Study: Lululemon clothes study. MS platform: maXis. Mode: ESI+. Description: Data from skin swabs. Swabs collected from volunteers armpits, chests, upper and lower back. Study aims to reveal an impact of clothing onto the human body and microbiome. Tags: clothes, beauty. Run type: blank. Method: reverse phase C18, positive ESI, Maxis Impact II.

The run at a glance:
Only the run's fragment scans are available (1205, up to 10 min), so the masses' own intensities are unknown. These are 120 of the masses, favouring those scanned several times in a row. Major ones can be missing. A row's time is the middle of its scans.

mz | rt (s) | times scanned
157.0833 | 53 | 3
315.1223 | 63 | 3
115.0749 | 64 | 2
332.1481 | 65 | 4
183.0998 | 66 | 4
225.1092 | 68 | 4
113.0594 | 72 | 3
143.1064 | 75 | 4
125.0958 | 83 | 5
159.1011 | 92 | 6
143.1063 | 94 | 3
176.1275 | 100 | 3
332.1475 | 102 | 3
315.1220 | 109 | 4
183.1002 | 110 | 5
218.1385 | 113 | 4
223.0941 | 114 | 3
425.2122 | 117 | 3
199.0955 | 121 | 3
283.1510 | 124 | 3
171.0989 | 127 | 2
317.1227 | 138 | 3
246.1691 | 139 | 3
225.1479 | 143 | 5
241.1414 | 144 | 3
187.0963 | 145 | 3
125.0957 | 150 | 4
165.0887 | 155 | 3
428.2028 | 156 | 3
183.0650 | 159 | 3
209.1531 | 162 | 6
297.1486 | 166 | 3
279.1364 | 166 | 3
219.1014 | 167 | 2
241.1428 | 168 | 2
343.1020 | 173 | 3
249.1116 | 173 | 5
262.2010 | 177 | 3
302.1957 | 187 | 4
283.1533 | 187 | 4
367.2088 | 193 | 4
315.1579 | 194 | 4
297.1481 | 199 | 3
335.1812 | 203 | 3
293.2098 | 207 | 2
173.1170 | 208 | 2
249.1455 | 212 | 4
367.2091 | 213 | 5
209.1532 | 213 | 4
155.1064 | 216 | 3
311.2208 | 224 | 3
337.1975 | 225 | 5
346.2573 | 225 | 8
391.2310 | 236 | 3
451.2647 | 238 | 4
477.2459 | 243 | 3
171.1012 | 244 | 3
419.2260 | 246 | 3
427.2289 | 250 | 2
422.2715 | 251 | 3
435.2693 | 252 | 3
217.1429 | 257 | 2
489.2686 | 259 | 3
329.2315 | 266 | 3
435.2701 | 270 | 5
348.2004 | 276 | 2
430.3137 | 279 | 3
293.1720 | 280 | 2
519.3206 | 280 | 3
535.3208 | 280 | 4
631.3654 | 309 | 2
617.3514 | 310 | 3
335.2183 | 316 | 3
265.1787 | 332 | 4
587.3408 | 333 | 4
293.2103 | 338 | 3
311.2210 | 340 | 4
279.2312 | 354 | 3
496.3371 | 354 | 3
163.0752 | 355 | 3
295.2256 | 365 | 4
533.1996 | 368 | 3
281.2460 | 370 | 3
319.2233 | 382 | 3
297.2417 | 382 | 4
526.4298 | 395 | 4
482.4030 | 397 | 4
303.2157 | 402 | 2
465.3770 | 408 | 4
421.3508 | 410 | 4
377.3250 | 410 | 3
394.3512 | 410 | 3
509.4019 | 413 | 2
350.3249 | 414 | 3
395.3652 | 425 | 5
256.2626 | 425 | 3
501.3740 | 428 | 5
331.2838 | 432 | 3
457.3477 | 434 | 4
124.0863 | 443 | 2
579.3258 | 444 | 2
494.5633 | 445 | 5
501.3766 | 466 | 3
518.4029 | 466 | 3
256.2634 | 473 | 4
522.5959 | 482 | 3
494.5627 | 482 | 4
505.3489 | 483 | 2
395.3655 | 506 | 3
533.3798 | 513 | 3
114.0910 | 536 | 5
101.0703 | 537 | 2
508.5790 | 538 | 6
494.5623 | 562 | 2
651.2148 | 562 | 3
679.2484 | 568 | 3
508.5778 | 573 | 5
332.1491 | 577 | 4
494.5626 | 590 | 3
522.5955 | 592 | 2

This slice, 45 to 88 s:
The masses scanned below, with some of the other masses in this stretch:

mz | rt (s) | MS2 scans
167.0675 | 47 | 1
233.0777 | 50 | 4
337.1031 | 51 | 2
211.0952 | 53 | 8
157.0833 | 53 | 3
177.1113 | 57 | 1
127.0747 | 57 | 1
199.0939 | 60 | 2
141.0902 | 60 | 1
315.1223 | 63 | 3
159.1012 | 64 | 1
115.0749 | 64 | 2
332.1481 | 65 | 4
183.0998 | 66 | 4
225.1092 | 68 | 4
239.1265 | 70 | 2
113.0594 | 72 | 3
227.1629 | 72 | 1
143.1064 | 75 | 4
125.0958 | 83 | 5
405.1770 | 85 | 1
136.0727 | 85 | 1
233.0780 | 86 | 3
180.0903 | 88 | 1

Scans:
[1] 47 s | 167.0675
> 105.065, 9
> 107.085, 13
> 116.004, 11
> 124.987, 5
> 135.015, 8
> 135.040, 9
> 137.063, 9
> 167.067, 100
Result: Composition C7H12NaO3+; not identified further. This ion alone may not settle the call.

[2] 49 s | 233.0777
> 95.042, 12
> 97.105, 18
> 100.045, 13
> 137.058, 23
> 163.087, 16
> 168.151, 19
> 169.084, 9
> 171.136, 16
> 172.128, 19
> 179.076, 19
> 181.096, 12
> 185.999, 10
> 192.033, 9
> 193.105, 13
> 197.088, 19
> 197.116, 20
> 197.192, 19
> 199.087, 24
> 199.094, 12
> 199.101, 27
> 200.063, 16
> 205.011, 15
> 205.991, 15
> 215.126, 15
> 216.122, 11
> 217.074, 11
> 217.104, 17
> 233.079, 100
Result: Best ion formula, uncertain: C11H14NaO4+. This ion alone may not settle the call. Much of the strong signal is not assigned to this ion.

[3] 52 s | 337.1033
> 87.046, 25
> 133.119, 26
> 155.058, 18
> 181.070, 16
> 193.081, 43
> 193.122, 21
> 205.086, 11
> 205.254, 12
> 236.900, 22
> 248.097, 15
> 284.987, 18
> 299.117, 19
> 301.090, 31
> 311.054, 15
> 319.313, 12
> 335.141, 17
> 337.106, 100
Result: Composition C18H18NaO5+; not identified further. This ion alone may not settle the call. Much of the strong signal is not assigned to this ion.

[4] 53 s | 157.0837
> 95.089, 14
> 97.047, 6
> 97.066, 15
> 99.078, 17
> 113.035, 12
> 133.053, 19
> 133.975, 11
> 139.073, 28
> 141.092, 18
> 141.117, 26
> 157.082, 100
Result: Best ion formula, uncertain: C6H14NaO3+. This scan alone may not settle the call.

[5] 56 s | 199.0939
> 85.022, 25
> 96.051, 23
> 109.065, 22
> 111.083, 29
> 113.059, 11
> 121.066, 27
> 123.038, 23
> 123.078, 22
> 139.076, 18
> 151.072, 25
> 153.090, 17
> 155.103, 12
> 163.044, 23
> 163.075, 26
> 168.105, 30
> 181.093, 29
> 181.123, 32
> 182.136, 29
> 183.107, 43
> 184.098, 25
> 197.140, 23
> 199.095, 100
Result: Best ion formula, uncertain: C10H15O4+. This scan alone may not settle the call. Much of the strong signal is not assigned to this ion.

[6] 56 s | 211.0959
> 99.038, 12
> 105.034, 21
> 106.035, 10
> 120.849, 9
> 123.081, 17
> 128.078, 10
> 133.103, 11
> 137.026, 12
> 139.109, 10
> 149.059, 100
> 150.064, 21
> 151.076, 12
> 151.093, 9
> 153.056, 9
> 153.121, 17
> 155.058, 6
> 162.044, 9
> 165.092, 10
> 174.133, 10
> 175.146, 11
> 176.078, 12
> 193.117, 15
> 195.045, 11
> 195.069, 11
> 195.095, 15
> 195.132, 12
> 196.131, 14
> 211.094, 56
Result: Best ion formula, uncertain: C11H15O4+.

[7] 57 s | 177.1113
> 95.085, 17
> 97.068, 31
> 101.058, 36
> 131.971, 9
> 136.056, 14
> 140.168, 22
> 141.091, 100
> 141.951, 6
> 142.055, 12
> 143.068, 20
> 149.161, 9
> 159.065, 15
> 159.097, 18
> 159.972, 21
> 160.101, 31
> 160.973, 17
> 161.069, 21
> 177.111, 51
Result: Best ion formula, uncertain: C8H17O4+.

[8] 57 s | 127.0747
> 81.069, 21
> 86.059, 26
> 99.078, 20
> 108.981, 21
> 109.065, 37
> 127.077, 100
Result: Ion C7H11O2+, likely [M+H]+ of C7H10O2; structure open.

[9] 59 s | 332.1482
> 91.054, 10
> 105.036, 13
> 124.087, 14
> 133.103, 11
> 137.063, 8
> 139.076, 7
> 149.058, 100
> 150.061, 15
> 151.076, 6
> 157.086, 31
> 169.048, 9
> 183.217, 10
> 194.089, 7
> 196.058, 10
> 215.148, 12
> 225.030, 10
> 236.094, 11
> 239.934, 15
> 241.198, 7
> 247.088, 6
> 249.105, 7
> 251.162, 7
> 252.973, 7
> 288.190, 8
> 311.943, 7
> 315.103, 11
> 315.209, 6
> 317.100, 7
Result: Likely Diethylene glycol dibenzoate, O=C(OCCOCCOC(=O)c1ccccc1)c1ccccc1 (C18H18O5, [M+NH4]+). This scan alone may not settle the call. Confidence 0.72.
Structure candidates for C18H18O5 [M+NH4]+, most likely first:
  Diethylene glycol dibenzoate, O=C(OCCOCCOC(=O)c1ccccc1)c1ccccc1 (0.72)
  other (0.28)
Peaks:
  91.054 C7H7+
  133.103 C10H13+ (C8H9NO5 lost)
  139.076 C8H11O2+ (C10H11NO3 lost)
  149.058 C9H9O2+ (C9H13NO3 lost)
  151.076 C9H11O2+ (C9H11NO3 lost)
  157.086 C8H13O3+ (C10H9NO2 lost)
  169.048 C8H9O4+ (C10H13NO lost)
  196.058 C9H10NO4+ (C9H12O lost)
  236.094 C12H14NO4+ (C6H8O lost)

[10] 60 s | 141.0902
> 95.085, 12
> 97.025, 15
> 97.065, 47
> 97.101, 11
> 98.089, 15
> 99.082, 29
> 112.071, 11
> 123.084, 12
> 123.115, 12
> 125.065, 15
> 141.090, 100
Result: Best ion formula, uncertain: C8H13O2+. Confidence 0.89.
Structure candidates for C8H12O2 [M+H]+, most likely first:
  1-(2-methyl-3,4-dihydro-2H-pyran-3-yl)ethanone, CC(=O)C1CC=COC1C (0.04)
  2-[(2R,6R)-2-methyl-3,6-dihydro-2H-pyran-6-yl]acetaldehyde, CC1CC=CC(CC=O)O1 (0.03)
  1-hydroxyocta-1,4-dien-3-one, CCCC=CC(=O)C=CO (0.03)
  other (0.90)
Peaks:
  95.085 C7H11+ (CH2O2 lost)
  97.065 C6H9O+ (C2H4O lost)
  97.101 C7H13+ (CO2 lost)
  99.082 C6H11O+ (C2H2O lost)
  141.090 precursor

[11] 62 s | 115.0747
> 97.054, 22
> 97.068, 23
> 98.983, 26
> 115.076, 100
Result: Best ion formula, uncertain: C6H11O2+. May be an in-source fragment.

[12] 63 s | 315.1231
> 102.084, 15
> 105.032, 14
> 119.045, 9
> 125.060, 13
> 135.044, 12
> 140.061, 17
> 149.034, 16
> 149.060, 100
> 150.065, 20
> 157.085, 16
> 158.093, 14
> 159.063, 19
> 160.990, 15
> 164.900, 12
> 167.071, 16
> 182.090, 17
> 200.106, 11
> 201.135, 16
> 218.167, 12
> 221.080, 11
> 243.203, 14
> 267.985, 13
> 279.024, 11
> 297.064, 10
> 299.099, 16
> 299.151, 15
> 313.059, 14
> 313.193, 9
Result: Best ion formula, uncertain: C18H19O5+. This scan alone may not settle the call.

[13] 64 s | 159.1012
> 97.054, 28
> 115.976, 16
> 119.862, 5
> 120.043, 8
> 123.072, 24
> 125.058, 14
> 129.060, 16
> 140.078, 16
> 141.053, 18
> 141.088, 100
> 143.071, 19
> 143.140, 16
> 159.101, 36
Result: Best ion formula, uncertain: C8H15O3+. This scan alone may not settle the call.

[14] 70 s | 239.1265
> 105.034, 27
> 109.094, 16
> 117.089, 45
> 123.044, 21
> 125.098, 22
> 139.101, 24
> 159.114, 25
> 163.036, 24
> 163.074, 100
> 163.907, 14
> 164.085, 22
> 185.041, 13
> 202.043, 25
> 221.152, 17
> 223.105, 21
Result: Formula candidates: C13H19O4+ 0.20. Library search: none.

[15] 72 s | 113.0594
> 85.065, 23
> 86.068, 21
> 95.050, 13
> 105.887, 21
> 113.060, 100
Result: Ion C6H9O2+, likely [M+H]+ of C6H8O2; structure open.

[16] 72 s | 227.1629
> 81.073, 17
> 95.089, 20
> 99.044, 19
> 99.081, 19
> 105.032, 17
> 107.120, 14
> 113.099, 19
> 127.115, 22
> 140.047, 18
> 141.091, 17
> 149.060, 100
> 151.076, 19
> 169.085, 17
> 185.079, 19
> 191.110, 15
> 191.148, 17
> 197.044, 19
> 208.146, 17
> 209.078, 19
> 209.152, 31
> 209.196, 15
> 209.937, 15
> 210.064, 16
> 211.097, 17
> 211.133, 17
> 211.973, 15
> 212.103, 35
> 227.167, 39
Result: Precursor loses H2O to 209.152. No formula scored well. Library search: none.

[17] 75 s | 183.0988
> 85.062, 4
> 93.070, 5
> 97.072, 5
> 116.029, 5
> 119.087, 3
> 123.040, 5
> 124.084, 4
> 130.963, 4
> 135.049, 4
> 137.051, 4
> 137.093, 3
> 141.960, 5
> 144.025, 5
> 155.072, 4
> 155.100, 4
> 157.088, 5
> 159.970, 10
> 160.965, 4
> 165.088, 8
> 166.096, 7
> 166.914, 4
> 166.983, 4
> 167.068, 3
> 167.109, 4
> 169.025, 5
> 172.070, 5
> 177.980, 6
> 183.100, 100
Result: Best ion formula, uncertain: C8H16NaO3+.

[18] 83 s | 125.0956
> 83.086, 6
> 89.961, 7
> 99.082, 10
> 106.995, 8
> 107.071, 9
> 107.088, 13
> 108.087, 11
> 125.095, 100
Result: Best ion formula, uncertain: C8H13O+.

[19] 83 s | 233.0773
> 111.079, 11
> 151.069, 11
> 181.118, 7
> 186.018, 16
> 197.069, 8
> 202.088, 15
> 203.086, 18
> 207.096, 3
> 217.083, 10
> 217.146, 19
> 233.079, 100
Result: Best ion formula, uncertain: C11H14NaO4+. This scan alone may not settle the call.

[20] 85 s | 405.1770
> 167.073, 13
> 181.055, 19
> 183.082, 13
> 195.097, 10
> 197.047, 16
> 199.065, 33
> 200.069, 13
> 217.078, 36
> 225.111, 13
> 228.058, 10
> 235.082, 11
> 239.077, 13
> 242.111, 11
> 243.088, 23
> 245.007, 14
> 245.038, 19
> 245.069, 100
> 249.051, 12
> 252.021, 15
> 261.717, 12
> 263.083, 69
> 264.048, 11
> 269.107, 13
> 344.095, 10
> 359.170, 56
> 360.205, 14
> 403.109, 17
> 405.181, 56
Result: Precursor loses CH2O2 to 359.170, C6H12O6 to 225.111. Formula candidates: C19H25N4O6+ 0.17. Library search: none.

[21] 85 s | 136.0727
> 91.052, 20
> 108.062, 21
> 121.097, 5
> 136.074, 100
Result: Best ion formula, uncertain: C6H11NNaO+. This scan alone may not settle the call.

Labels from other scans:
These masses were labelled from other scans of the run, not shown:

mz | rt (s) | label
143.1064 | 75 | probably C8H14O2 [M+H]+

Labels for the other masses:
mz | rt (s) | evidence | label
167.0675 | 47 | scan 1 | probably C7H12NaO3+
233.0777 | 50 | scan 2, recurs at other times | tentatively C11H14NaO4+ (the spectrum may be mixed) (perhaps background, or a peak's tail)
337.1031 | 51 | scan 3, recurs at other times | probably C18H18NaO5+ (the spectrum may be mixed) (perhaps background, or a peak's tail)
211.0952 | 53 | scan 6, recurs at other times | tentatively C11H15O4+ (perhaps background, or a peak's tail)
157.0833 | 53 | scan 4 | tentatively C6H14NaO3+
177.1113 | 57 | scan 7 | tentatively C8H17O4+
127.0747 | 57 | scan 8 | probably C7H10O2 [M+H]+
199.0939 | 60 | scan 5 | tentatively C10H15O4+ (the spectrum may be mixed)
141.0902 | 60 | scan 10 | tentatively C8H13O2+
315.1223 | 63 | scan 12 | tentatively C18H19O5+
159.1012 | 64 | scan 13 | tentatively C8H15O3+
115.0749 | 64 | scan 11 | tentatively C6H11O2+
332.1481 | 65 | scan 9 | likely Diethylene glycol dibenzoate, C18H18O5 [M+NH4]+, usually a lab contaminant
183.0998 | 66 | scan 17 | tentatively C8H16NaO3+
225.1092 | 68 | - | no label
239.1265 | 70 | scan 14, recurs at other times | no label (perhaps background, or a peak's tail)
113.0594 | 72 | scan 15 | probably C6H8O2 [M+H]+
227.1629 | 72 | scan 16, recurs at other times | no label (perhaps background, or a peak's tail)
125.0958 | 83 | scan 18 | tentatively C8H13O+
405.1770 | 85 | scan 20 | no label
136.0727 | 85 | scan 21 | tentatively C6H11NNaO+
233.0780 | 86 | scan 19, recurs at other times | tentatively C11H14NaO4+ (perhaps background, or a peak's tail)
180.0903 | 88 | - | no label